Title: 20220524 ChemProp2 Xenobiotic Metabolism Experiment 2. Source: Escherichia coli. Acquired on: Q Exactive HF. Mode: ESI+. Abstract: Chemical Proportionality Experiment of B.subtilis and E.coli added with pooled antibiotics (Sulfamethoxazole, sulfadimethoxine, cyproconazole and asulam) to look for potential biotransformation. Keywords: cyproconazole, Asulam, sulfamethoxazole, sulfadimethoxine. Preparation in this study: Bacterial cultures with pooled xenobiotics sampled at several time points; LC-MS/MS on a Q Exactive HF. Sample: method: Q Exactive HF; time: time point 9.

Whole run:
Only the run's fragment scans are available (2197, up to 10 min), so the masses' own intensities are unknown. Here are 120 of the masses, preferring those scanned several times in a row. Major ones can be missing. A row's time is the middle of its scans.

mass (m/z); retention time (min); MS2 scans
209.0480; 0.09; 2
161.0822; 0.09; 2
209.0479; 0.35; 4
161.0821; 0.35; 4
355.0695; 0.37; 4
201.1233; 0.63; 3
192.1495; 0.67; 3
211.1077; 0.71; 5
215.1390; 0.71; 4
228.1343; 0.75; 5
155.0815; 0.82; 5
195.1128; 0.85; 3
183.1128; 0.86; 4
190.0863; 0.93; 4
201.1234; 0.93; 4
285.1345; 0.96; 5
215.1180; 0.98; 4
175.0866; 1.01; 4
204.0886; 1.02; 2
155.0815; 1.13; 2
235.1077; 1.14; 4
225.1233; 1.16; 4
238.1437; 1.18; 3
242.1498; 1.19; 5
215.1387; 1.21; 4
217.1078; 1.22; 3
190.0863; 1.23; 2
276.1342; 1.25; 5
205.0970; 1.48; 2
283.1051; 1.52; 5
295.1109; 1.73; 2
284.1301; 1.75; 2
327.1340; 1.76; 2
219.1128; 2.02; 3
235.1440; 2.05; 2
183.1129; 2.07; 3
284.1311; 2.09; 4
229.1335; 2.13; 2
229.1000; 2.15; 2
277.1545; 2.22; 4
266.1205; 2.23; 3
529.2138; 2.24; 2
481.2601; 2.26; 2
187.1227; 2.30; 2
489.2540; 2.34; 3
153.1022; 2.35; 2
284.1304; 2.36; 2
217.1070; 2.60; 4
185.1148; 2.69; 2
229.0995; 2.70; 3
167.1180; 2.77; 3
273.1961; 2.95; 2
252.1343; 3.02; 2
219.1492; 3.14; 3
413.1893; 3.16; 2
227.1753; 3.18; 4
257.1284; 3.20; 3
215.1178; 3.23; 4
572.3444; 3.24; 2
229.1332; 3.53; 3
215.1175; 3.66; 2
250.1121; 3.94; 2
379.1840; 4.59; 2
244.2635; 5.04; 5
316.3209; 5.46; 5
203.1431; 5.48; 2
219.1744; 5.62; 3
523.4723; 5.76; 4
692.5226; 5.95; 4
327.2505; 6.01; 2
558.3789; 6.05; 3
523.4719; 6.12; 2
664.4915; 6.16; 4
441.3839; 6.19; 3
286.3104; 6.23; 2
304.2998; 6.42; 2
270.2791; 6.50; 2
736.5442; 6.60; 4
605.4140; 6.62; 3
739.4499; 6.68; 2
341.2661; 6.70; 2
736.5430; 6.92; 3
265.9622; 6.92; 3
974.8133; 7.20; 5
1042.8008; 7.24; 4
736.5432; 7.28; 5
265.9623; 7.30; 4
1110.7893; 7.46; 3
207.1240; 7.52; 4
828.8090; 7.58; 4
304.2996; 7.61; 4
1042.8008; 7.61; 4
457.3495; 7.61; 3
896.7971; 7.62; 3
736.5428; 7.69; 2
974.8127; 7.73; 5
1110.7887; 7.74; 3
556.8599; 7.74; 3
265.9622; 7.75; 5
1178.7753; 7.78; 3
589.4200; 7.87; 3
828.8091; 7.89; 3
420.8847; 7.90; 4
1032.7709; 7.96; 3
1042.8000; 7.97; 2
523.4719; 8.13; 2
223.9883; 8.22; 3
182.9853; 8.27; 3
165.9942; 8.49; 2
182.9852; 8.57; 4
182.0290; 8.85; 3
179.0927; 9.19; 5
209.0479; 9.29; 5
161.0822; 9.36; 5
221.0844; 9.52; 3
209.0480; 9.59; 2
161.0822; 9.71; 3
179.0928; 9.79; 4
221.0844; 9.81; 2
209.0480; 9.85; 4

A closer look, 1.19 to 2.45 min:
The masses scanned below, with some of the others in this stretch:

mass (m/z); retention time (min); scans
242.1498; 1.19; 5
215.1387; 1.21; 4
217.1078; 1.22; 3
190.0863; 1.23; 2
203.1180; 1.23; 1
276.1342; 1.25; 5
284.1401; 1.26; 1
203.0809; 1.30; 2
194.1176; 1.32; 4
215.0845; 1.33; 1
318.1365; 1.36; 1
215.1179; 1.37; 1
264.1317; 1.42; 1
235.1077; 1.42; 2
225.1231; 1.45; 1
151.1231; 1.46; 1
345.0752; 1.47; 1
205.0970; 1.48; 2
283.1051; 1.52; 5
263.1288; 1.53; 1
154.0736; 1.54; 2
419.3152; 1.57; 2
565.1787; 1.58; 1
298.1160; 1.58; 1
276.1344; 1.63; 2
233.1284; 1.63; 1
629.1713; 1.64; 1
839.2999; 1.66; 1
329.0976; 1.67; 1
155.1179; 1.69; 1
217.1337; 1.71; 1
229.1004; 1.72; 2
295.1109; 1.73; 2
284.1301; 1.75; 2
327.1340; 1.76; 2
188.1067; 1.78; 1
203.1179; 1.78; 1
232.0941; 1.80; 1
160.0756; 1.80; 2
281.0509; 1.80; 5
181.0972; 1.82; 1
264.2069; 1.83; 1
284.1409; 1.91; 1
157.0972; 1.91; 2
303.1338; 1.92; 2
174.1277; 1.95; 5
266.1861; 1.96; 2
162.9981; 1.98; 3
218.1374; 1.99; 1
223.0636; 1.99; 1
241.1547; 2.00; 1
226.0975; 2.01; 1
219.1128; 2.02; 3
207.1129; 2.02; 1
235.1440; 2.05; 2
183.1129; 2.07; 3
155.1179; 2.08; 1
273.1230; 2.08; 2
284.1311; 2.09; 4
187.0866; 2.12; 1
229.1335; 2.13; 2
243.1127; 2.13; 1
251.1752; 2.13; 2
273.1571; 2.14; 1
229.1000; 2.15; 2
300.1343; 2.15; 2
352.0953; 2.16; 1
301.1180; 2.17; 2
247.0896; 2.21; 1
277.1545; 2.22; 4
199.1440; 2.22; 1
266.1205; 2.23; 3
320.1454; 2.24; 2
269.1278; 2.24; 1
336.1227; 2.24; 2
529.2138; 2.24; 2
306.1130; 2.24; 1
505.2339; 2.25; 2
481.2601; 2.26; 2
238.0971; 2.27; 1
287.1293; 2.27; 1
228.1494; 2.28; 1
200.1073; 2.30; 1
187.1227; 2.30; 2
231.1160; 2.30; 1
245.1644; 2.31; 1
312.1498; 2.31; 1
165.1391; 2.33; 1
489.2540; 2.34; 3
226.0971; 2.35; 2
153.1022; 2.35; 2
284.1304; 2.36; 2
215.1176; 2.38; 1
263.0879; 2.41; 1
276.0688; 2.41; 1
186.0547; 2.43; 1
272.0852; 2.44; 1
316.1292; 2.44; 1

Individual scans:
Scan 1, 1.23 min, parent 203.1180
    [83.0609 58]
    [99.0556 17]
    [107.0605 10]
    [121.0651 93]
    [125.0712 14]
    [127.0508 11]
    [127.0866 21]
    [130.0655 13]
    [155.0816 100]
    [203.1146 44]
Ion formula C12H15N2O+; adduct and structure open. A better scan would help confirm this.
Peak formulas, by exact mass:
- 130.0655 = C9H8N+
- 127.0866 = C6H11N2O+
- 125.0712 = C6H9N2O+
- 121.0651 = C8H9O+
- 107.0605 = C6H7N2+
- 99.0556 = C4H7N2O+
- 83.0609 = C4H7N2+

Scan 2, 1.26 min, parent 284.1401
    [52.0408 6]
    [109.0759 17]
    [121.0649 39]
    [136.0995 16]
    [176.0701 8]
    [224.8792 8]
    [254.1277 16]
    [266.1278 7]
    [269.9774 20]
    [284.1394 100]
Tentative composition C16H18N3O2+. A better scan would help confirm this.
Peak formulas, by exact mass:
- 284.1394 = C16H18N3O2+ (precursor)
- 176.0701 = C10H10NO2+
- 136.0995 = C8H12N2+•
- 121.0649 = C8H9O+
- 109.0759 = C6H9N2+

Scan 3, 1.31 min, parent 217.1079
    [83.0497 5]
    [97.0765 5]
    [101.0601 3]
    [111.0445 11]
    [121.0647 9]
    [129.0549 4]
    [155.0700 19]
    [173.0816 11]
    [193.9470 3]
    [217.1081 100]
Ion C10H17O5+, likely [M+H]+ of C10H16O5; structure open.
Peak formulas, by exact mass:
- 217.1081 = C10H17O5+ (precursor)
- 173.0816 = C8H13O4+
- 155.0700 = C8H11O3+
- 129.0549 = C6H9O3+
- 121.0647 = C8H9O+
- 111.0445 = C6H7O2+
- 101.0601 = C5H9O2+
- 83.0497 = C5H7O+

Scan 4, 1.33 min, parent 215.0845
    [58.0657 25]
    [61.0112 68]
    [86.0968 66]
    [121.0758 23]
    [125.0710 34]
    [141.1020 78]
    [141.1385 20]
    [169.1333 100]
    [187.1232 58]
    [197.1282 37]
Ion C9H15N2O2S+, likely [M+H]+ of C9H14N2O2S; structure open. A better scan would help confirm this.
Peak formulas, by exact mass:
- 141.1020 = C7H13N2O+
- 125.0710 = C6H9N2O+
- 121.0758 = C7H9N2+
- 86.0968 = C5H12N+
- 61.0112 = C2H5S+
- 58.0657 = C3H8N+

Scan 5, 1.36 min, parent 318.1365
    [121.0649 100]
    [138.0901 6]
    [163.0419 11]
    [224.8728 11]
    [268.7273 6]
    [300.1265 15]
Tentative composition C14H24NO5S+.
Peak formulas, by exact mass:
- 300.1265 = C14H22NO4S+
- 121.0649 = C8H9O+

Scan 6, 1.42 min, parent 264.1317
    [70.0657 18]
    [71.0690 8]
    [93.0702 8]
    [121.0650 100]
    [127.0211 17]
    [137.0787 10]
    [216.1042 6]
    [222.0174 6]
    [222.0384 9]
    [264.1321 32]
Tentatively CC(C)CC1NC(=O)C(CCC(N)=O)NC1=O or a related isomer (C11H19N3O3, [M+Na]+). Class: Carboxylic acids and derivatives. This ion alone may not settle the call.
Peak formulas, by exact mass:
- 264.1321 = C11H19N3NaO3+ (precursor)
- 121.0650 = C8H9O+
- 93.0702 = C7H9+
- 70.0657 = C4H8N+

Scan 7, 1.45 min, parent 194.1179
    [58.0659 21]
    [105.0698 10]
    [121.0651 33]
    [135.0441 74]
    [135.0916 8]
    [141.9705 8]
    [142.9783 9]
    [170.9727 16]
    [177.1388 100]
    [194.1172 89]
Tentative composition C11H16NO2+.
Peak formulas, by exact mass:
- 194.1172 = C11H16NO2+ (precursor)
- 135.0441 = C8H7O2+
- 121.0651 = C8H9O+
- 105.0698 = C8H9+
- 58.0659 = C3H8N+

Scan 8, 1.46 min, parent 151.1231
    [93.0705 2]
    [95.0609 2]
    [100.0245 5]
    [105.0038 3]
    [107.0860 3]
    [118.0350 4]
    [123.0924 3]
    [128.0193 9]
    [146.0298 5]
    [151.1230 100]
Tentative composition C9H15N2+. This ion alone may not settle the call.

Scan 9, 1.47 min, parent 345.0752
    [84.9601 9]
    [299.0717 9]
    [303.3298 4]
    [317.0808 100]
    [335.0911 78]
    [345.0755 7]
Tentative composition C21H13O5+.
Peak formulas, by exact mass:
- 345.0755 = C21H13O5+ (precursor)
- 317.0808 = C20H13O4+

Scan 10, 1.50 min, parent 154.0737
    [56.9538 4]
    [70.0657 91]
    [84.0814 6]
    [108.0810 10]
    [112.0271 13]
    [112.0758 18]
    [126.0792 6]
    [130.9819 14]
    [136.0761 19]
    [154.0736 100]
Losses from the precursor: C3H6 to 112.0271. Fragments with one fitting formula: 112.0758 C6H10NO+, 108.0810 C7H10N+, 84.0814 C5H10N+. No formula scored well. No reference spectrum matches.

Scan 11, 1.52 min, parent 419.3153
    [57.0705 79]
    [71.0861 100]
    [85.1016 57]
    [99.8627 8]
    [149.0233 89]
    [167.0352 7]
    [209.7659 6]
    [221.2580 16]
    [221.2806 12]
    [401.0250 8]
Ion C26H43O4+, likely [M+H]+ of C26H42O4; structure open. Class: Benzene and substituted derivatives.
Peak formulas, by exact mass:
- 149.0233 = C8H5O3+
- 85.1016 = C6H13+
- 71.0861 = C5H11+
- 57.0705 = C4H9+

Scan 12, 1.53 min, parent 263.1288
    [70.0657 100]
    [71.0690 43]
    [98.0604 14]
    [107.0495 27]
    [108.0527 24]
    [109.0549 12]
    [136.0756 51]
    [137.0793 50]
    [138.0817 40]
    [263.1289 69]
Fragments with one fitting formula: 107.0495 C7H7O+, 98.0604 C5H8NO+, 70.0657 C4H8N+. No formula scored well. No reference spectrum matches.

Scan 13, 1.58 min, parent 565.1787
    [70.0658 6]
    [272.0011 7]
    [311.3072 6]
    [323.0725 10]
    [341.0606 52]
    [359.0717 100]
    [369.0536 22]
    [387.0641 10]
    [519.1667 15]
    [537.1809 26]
Formula candidates: C27H30N2NaO10+, score 0.26. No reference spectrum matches.

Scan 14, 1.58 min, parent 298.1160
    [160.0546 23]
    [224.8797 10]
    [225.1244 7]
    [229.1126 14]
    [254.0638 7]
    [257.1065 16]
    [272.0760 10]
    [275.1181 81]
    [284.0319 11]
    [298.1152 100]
Ion formula C14H17N3NaO3+; adduct and structure open. This ion alone may not settle the call. Some main peaks are unassigned, so the spectrum may be mixed.

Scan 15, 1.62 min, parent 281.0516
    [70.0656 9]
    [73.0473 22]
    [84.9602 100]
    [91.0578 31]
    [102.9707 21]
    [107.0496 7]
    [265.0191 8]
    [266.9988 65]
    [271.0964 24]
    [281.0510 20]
Reads as siloxane background ion.

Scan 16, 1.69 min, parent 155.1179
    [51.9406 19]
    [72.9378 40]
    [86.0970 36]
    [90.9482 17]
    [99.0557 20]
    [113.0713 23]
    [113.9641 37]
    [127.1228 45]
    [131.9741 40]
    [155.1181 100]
Ion formula C8H15N2O+; adduct and structure open. A better scan would help confirm this.

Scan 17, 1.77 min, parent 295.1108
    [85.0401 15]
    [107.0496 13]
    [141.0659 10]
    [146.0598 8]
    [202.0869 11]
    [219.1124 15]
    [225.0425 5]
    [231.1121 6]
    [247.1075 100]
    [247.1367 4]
Likely CSCCC1NC(=O)C(Cc2ccc(O)cc2)NC1=O or a close isomer (C14H18N2O3S, [M+H]+). Class: Carboxylic acids and derivatives.
Peak formulas, by exact mass:
- 247.1075 = C13H15N2O3+
- 231.1121 = C13H15N2O2+
- 219.1124 = C12H15N2O2+
- 202.0869 = C12H12NO2+
- 146.0598 = C9H8NO+
- 141.0659 = C6H9N2O2+
- 107.0496 = C7H7O+
- 85.0401 = C3H5N2O+

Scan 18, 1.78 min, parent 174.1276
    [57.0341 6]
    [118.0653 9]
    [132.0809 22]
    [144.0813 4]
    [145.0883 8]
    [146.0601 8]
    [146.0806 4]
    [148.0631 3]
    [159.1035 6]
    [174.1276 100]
[M+H]+ of C12H15N, probably 2,2,4-Trimethyl-1,2-dihydroquinoline, CC1=CC(C)(C)Nc2ccccc21. A better scan would help confirm this.
Peak formulas, by exact mass:
- 174.1276 = C12H16N+ (precursor)
- 159.1035 = C11H13N+•
- 145.0883 = C10H11N+•
- 144.0813 = C10H10N+
- 132.0809 = C9H10N+
- 118.0653 = C8H8N+
Possible structures for C12H15N [M+H]+ (probability):
- 2,2,4-Trimethyl-1,2-dihydroquinoline, CC1=CC(C)(C)Nc2ccccc21, p=0.76
- other, p=0.24

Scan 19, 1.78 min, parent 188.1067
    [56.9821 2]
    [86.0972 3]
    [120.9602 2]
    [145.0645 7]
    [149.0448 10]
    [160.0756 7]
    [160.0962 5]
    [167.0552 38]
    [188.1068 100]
Reads as siloxane background ion.

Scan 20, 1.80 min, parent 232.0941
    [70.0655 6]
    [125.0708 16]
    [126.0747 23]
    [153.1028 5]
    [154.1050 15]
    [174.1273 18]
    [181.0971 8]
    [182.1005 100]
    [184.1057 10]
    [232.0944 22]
Ion formula C11H15NNaO3+; adduct and structure open. This ion alone may not settle the call. Some main peaks are unassigned, so the spectrum may be mixed.

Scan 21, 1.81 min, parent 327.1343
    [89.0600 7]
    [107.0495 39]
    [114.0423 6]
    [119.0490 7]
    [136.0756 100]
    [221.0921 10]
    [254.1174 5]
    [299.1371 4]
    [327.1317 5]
Likely O=C1NC(Cc2ccc(O)cc2)C(=O)NC1Cc1ccc(O)cc1 or a close isomer (C18H18N2O4, [M+H]+). Class: Carboxylic acids and derivatives.
Peak formulas, by exact mass:
- 327.1317 = C18H19N2O4+ (precursor)
- 254.1174 = C16H16NO2+
- 221.0921 = C11H13N2O3+
- 136.0756 = C8H10NO+
- 119.0490 = C8H7O+
- 107.0495 = C7H7O+

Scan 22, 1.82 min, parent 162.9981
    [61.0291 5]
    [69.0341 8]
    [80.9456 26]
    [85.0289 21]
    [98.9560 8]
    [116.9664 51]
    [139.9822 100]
Reads as inorganic or metal-containing ion. A better scan would help confirm this.

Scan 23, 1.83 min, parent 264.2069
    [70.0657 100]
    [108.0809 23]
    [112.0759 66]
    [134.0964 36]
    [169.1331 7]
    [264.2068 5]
Ion C15H26N3O+, likely [M+H]+ of C15H25N3O; structure open.
Peak formulas, by exact mass:
- 264.2068 = C15H26N3O+ (precursor)
- 169.1331 = C9H17N2O+
- 134.0964 = C9H12N+
- 112.0759 = C6H10NO+
- 108.0809 = C7H10N+
- 70.0657 = C4H8N+

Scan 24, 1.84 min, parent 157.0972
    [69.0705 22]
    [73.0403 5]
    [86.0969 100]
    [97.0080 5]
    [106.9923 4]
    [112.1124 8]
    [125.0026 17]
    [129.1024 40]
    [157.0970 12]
Ion C7H13N2O2+, likely [M+H]+ of C7H12N2O2; structure open.
Peak formulas, by exact mass:
- 157.0970 = C7H13N2O2+ (precursor)
- 129.1024 = C6H13N2O+
- 86.0969 = C5H12N+
- 73.0403 = C2H5N2O+
- 69.0705 = C5H9+
Possible structures (probability):
- 5-isobutylhydantoin, CC(C)CC1NC(=O)NC1=O as [M+H]+, p=0.14
- 5-butan-2-ylimidazolidine-2,4-dione, CCC(C)C1NC(=O)NC1=O as [M+H]+, p=0.05
- CC(C)CC(NC(N)=O)C(=O)O as [M+H-H2O]+, p=0.04
- other, p=0.77

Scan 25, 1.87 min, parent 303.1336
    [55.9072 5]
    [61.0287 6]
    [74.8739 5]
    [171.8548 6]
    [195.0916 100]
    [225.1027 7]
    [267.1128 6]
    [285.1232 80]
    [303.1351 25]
Tentatively Aspergillspin B, OCC(O)C(O)CC(O)c1nccc2c1[nH]c1ccccc12 (C16H18N2O4, [M+H]+).
Peak formulas, by exact mass:
- 303.1351 = C16H19N2O4+ (precursor)
- 285.1232 = C16H17N2O3+
- 267.1128 = C16H15N2O2+
- 225.1027 = C14H13N2O+
- 195.0916 = C13H11N2+
- 61.0287 = C2H5O2+
Possible structures for C16H18N2O4 [M+H]+ (probability):
- Aspergillspin B, OCC(O)C(O)CC(O)c1nccc2c1[nH]c1ccccc12, p=0.53
- other, p=0.47

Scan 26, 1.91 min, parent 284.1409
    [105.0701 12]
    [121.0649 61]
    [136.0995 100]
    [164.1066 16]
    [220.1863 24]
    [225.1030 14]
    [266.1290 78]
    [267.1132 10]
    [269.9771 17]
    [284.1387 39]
Ion C16H18N3O2+, likely [M+H]+ of C16H17N3O2; structure open.
Peak formulas, by exact mass:
- 284.1387 = C16H18N3O2+ (precursor)
- 267.1132 = C16H15N2O2+
- 266.1290 = C16H16N3O+
- 225.1030 = C14H13N2O+
- 164.1066 = C10H14NO+
- 136.0995 = C8H12N2+•
- 121.0649 = C8H9O+
- 105.0701 = C8H9+

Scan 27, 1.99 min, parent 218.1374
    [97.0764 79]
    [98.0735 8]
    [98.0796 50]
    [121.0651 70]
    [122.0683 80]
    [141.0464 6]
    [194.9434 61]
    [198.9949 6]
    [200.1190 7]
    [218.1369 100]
Ion formula C13H17N2O+; adduct and structure open. What was isolated is the M+1 isotope of that ion.

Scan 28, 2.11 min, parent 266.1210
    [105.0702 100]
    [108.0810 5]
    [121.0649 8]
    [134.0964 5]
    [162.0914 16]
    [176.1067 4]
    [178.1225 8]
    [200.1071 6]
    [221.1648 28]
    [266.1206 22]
Tentative composition C14H20NO2S+.
Peak formulas, by exact mass:
- 266.1206 = C14H20NO2S+ (precursor)
- 200.1071 = C13H14NO+
- 178.1225 = C11H16NO+
- 176.1067 = C11H14NO+
- 162.0914 = C10H12NO+
- 134.0964 = C9H12N+
- 121.0649 = C8H9O+
- 108.0810 = C7H10N+
- 105.0702 = C8H9+

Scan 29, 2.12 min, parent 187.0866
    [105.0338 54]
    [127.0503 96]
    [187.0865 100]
Ion formula C11H11N2O+; adduct and structure open.

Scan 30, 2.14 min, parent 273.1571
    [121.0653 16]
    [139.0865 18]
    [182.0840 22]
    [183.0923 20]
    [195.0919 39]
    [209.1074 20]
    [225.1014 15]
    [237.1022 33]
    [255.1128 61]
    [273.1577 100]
Ion formula C14H22N2NaO2+; adduct and structure open. This ion alone may not settle the call.

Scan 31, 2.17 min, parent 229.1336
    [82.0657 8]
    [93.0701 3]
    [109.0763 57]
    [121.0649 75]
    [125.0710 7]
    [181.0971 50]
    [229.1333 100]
Tentative composition C14H17N2O+.
Peak formulas, by exact mass:
- 229.1333 = C14H17N2O+ (precursor)
- 125.0710 = C6H9N2O+
- 121.0649 = C8H9O+
- 109.0763 = C6H9N2+
- 93.0701 = C7H9+
- 82.0657 = C5H8N+
Possible structures for C14H16N2O [M+H]+ (probability):
- 4-[2-[(3-methyl-4-pyridinyl)amino]ethyl]phenol, Cc1cnccc1NCCc1ccc(O)cc1, p=0.13
- 4-[2-(pyridin-3-ylmethylamino)ethyl]phenol, Oc1ccc(CCNCc2cccnc2)cc1, p=0.04
- other, p=0.83

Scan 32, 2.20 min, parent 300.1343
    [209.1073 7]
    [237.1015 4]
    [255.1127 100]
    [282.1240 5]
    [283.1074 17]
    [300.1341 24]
Tentatively O=C1C2CC3(O)c4ccccc4NC3N2C(=O)C2CCCN12 or a related isomer (C16H17N3O3, [M+H]+).
Peak formulas, by exact mass:
- 300.1341 = C16H18N3O3+ (precursor)
- 283.1074 = C16H15N2O3+
- 282.1240 = C16H16N3O2+
- 255.1127 = C15H15N2O2+
- 237.1015 = C15H13N2O+
- 209.1073 = C14H13N2+

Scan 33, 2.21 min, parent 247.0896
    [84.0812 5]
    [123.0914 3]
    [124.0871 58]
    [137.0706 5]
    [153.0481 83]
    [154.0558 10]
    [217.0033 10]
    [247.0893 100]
Fragments with one fitting formula: 124.0871 C6H10N3+. No formula scored well. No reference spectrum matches.

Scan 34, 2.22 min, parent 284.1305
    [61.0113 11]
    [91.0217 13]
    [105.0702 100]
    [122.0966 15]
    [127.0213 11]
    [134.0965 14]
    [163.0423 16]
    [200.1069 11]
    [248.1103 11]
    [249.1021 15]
Ion C14H22NO3S+, likely [M+H]+ of C14H21NO3S; structure open.
Peak formulas, by exact mass:
- 248.1103 = C14H18NOS+
- 200.1069 = C13H14NO+
- 163.0423 = C6H11O3S+
- 134.0965 = C9H12N+
- 127.0213 = C6H7OS+
- 122.0966 = C8H12N+
- 105.0702 = C8H9+
- 91.0217 = C3H7OS+
- 61.0113 = C2H5S+

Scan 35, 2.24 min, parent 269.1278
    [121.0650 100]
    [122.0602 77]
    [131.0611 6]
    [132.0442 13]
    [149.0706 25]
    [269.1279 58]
Formula candidates: C16H17N2O2+, score 0.53. Top candidate: [M+H]+ of C16H16N2O2. If C16H17N2O2+: peaks explained: 149.0706 C8H9N2O+, 132.0442 C8H6NO+, 131.0611 C8H7N2+, 122.0602 C7H8NO+, 121.0650 C8H9O+. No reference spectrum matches.

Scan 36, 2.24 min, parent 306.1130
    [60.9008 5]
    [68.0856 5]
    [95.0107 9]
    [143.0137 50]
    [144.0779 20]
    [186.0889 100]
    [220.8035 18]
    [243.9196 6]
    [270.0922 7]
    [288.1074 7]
Ion C14H21NNaO3S+, likely [M+Na]+ of C14H21NO3S; structure open. This ion alone may not settle the call.
Peak formulas, by exact mass:
- 186.0889 = C10H13NNaO+
- 144.0779 = C8H11NNa+
- 95.0107 = C3H4NaO2+

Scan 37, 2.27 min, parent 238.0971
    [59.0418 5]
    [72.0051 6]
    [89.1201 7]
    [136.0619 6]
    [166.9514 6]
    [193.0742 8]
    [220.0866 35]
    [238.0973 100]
Ion formula C14H12N3O+; adduct and structure open. A better scan would help confirm this.

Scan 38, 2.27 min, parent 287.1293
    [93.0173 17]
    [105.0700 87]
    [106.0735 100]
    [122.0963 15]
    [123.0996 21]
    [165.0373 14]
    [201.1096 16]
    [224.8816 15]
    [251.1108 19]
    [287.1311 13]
Fragments with one fitting formula: 122.0963 C8H12N+, 105.0700 C8H9+. No formula scored well. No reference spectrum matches.

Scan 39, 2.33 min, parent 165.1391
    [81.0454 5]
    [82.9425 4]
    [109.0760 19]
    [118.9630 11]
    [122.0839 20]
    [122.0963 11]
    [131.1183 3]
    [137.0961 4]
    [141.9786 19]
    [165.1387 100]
Losses from the precursor: C4H8 to 109.0760. Fragments with one fitting formula: 122.0963 C8H12N+, 109.0760 C6H9N2+. No formula scored well. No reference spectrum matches.

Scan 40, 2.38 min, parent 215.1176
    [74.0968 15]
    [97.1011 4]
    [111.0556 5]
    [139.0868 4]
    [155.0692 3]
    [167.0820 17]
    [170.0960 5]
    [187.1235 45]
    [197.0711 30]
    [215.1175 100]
Ion formula C13H15N2O+; adduct and structure open. A better scan would help confirm this.

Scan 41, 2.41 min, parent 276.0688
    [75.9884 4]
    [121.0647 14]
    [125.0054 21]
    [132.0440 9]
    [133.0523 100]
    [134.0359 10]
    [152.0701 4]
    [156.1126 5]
Tentative composition C14H14NO3S+.
Peak formulas, by exact mass:
- 152.0701 = C8H10NO2+
- 134.0359 = C8H6O2+•
- 133.0523 = C8H7NO+•
- 132.0440 = C8H6NO+
- 125.0054 = C6H5OS+
- 121.0647 = C8H9O+

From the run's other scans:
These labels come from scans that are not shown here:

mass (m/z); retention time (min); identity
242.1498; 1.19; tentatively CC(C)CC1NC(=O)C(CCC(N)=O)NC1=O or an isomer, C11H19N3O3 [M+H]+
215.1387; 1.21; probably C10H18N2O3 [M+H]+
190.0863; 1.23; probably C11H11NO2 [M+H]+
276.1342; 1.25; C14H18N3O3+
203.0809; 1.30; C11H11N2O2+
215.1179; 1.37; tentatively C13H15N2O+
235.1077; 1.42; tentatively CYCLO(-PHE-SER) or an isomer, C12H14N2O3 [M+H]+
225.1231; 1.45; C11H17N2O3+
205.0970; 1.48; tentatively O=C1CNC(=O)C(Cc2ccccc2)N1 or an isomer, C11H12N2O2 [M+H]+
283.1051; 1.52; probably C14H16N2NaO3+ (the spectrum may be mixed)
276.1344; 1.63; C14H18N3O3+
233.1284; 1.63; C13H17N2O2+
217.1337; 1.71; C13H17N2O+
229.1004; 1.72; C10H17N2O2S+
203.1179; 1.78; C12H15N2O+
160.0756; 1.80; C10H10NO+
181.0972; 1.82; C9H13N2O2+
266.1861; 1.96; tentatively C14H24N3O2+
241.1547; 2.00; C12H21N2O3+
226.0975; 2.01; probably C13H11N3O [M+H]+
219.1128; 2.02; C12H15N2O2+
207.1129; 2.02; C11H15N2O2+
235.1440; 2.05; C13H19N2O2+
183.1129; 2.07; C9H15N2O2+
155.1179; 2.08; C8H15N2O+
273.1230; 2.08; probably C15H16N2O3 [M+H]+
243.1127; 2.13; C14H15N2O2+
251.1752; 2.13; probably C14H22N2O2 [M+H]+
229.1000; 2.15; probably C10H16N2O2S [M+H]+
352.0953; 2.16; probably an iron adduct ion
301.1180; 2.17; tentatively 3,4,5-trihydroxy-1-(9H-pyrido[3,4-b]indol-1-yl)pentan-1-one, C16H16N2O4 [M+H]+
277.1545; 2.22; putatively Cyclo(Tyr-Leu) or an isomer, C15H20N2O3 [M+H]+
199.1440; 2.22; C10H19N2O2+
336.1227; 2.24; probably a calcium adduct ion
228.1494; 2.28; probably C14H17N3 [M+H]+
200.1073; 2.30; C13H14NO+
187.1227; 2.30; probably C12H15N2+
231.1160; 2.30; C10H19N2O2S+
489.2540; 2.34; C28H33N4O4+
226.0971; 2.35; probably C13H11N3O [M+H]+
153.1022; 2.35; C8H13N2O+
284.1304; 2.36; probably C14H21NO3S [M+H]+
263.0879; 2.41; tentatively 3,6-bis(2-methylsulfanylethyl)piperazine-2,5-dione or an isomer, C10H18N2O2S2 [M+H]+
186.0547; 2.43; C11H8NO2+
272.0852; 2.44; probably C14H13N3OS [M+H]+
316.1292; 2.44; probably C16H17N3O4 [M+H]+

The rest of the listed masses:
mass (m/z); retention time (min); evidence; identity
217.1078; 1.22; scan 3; probably C10H16O5 [M+H]+
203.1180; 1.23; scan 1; probably C12H15N2O+
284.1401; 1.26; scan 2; tentatively C16H18N3O2+
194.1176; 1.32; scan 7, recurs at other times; tentatively C11H16NO2+ (perhaps background, or a peak's tail)
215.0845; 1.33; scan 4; probably C9H14N2O2S [M+H]+
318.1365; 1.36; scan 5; tentatively C14H24NO5S+
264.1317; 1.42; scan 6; tentatively CC(C)CC1NC(=O)C(CCC(N)=O)NC1=O or an isomer, C11H19N3O3 [M+Na]+
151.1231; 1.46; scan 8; tentatively C9H15N2+
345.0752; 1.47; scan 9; tentatively C21H13O5+
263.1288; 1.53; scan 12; unlabelled
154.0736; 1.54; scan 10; unlabelled
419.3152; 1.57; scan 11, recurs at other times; probably C26H42O4 [M+H]+ (perhaps background, or a peak's tail)
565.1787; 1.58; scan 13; unlabelled
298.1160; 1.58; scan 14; probably C14H17N3NaO3+ (the spectrum may be mixed)
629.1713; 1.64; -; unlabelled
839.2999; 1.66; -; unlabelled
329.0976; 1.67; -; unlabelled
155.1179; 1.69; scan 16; probably C8H15N2O+
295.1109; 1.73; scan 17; likely CSCCC1NC(=O)C(Cc2ccc(O)cc2)NC1=O or an isomer, C14H18N2O3S [M+H]+
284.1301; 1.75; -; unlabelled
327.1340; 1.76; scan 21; likely O=C1NC(Cc2ccc(O)cc2)C(=O)NC1Cc1ccc(O)cc1 or an isomer, C18H18N2O4 [M+H]+
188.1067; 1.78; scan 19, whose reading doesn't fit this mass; unlabelled
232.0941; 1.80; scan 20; probably C11H15NNaO3+ (the spectrum may be mixed)
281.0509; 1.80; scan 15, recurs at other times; probably a siloxane background ion (perhaps background, or a peak's tail)
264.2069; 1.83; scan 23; probably C15H25N3O [M+H]+
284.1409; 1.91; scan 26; probably C16H17N3O2 [M+H]+
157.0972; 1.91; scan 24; probably C7H12N2O2 [M+H]+
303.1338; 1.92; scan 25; tentatively Aspergillspin B, C16H18N2O4 [M+H]+
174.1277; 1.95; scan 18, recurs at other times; likely 2,2,4-Trimethyl-1,2-dihydroquinoline, C12H15N [M+H]+, usually a lab contaminant (perhaps background, or a peak's tail)
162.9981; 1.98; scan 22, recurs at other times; probably an inorganic or metal-containing ion (perhaps background, or a peak's tail)
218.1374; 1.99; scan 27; perhaps an isotope peak of C13H17N2O+
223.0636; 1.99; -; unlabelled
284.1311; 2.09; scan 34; probably C14H21NO3S [M+H]+
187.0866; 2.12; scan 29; probably C11H11N2O+
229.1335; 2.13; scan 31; tentatively C14H17N2O+
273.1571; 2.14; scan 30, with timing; probably [M+Na]+ of the molecule that gives 251.1752 (C14H22N2O2)
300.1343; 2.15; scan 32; tentatively O=C1C2CC3(O)c4ccccc4NC3N2C(=O)C2CCCN12 or an isomer, C16H17N3O3 [M+H]+
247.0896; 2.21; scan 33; unlabelled
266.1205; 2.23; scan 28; tentatively C14H20NO2S+
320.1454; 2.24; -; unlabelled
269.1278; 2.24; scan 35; unlabelled
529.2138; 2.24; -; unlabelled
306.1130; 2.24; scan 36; probably C14H21NO3S [M+Na]+
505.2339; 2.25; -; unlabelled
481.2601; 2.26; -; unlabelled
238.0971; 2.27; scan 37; probably C14H12N3O+
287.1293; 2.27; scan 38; unlabelled
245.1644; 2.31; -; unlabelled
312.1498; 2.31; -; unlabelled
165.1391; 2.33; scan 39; unlabelled
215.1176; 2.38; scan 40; probably C13H15N2O+
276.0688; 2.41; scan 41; tentatively C14H14NO3S+

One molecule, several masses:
- At 2.13 min, 2 masses probably come from one molecule, C14H22N2O2: 251.1752 [M+H]+ and 273.1571 [M+Na]+.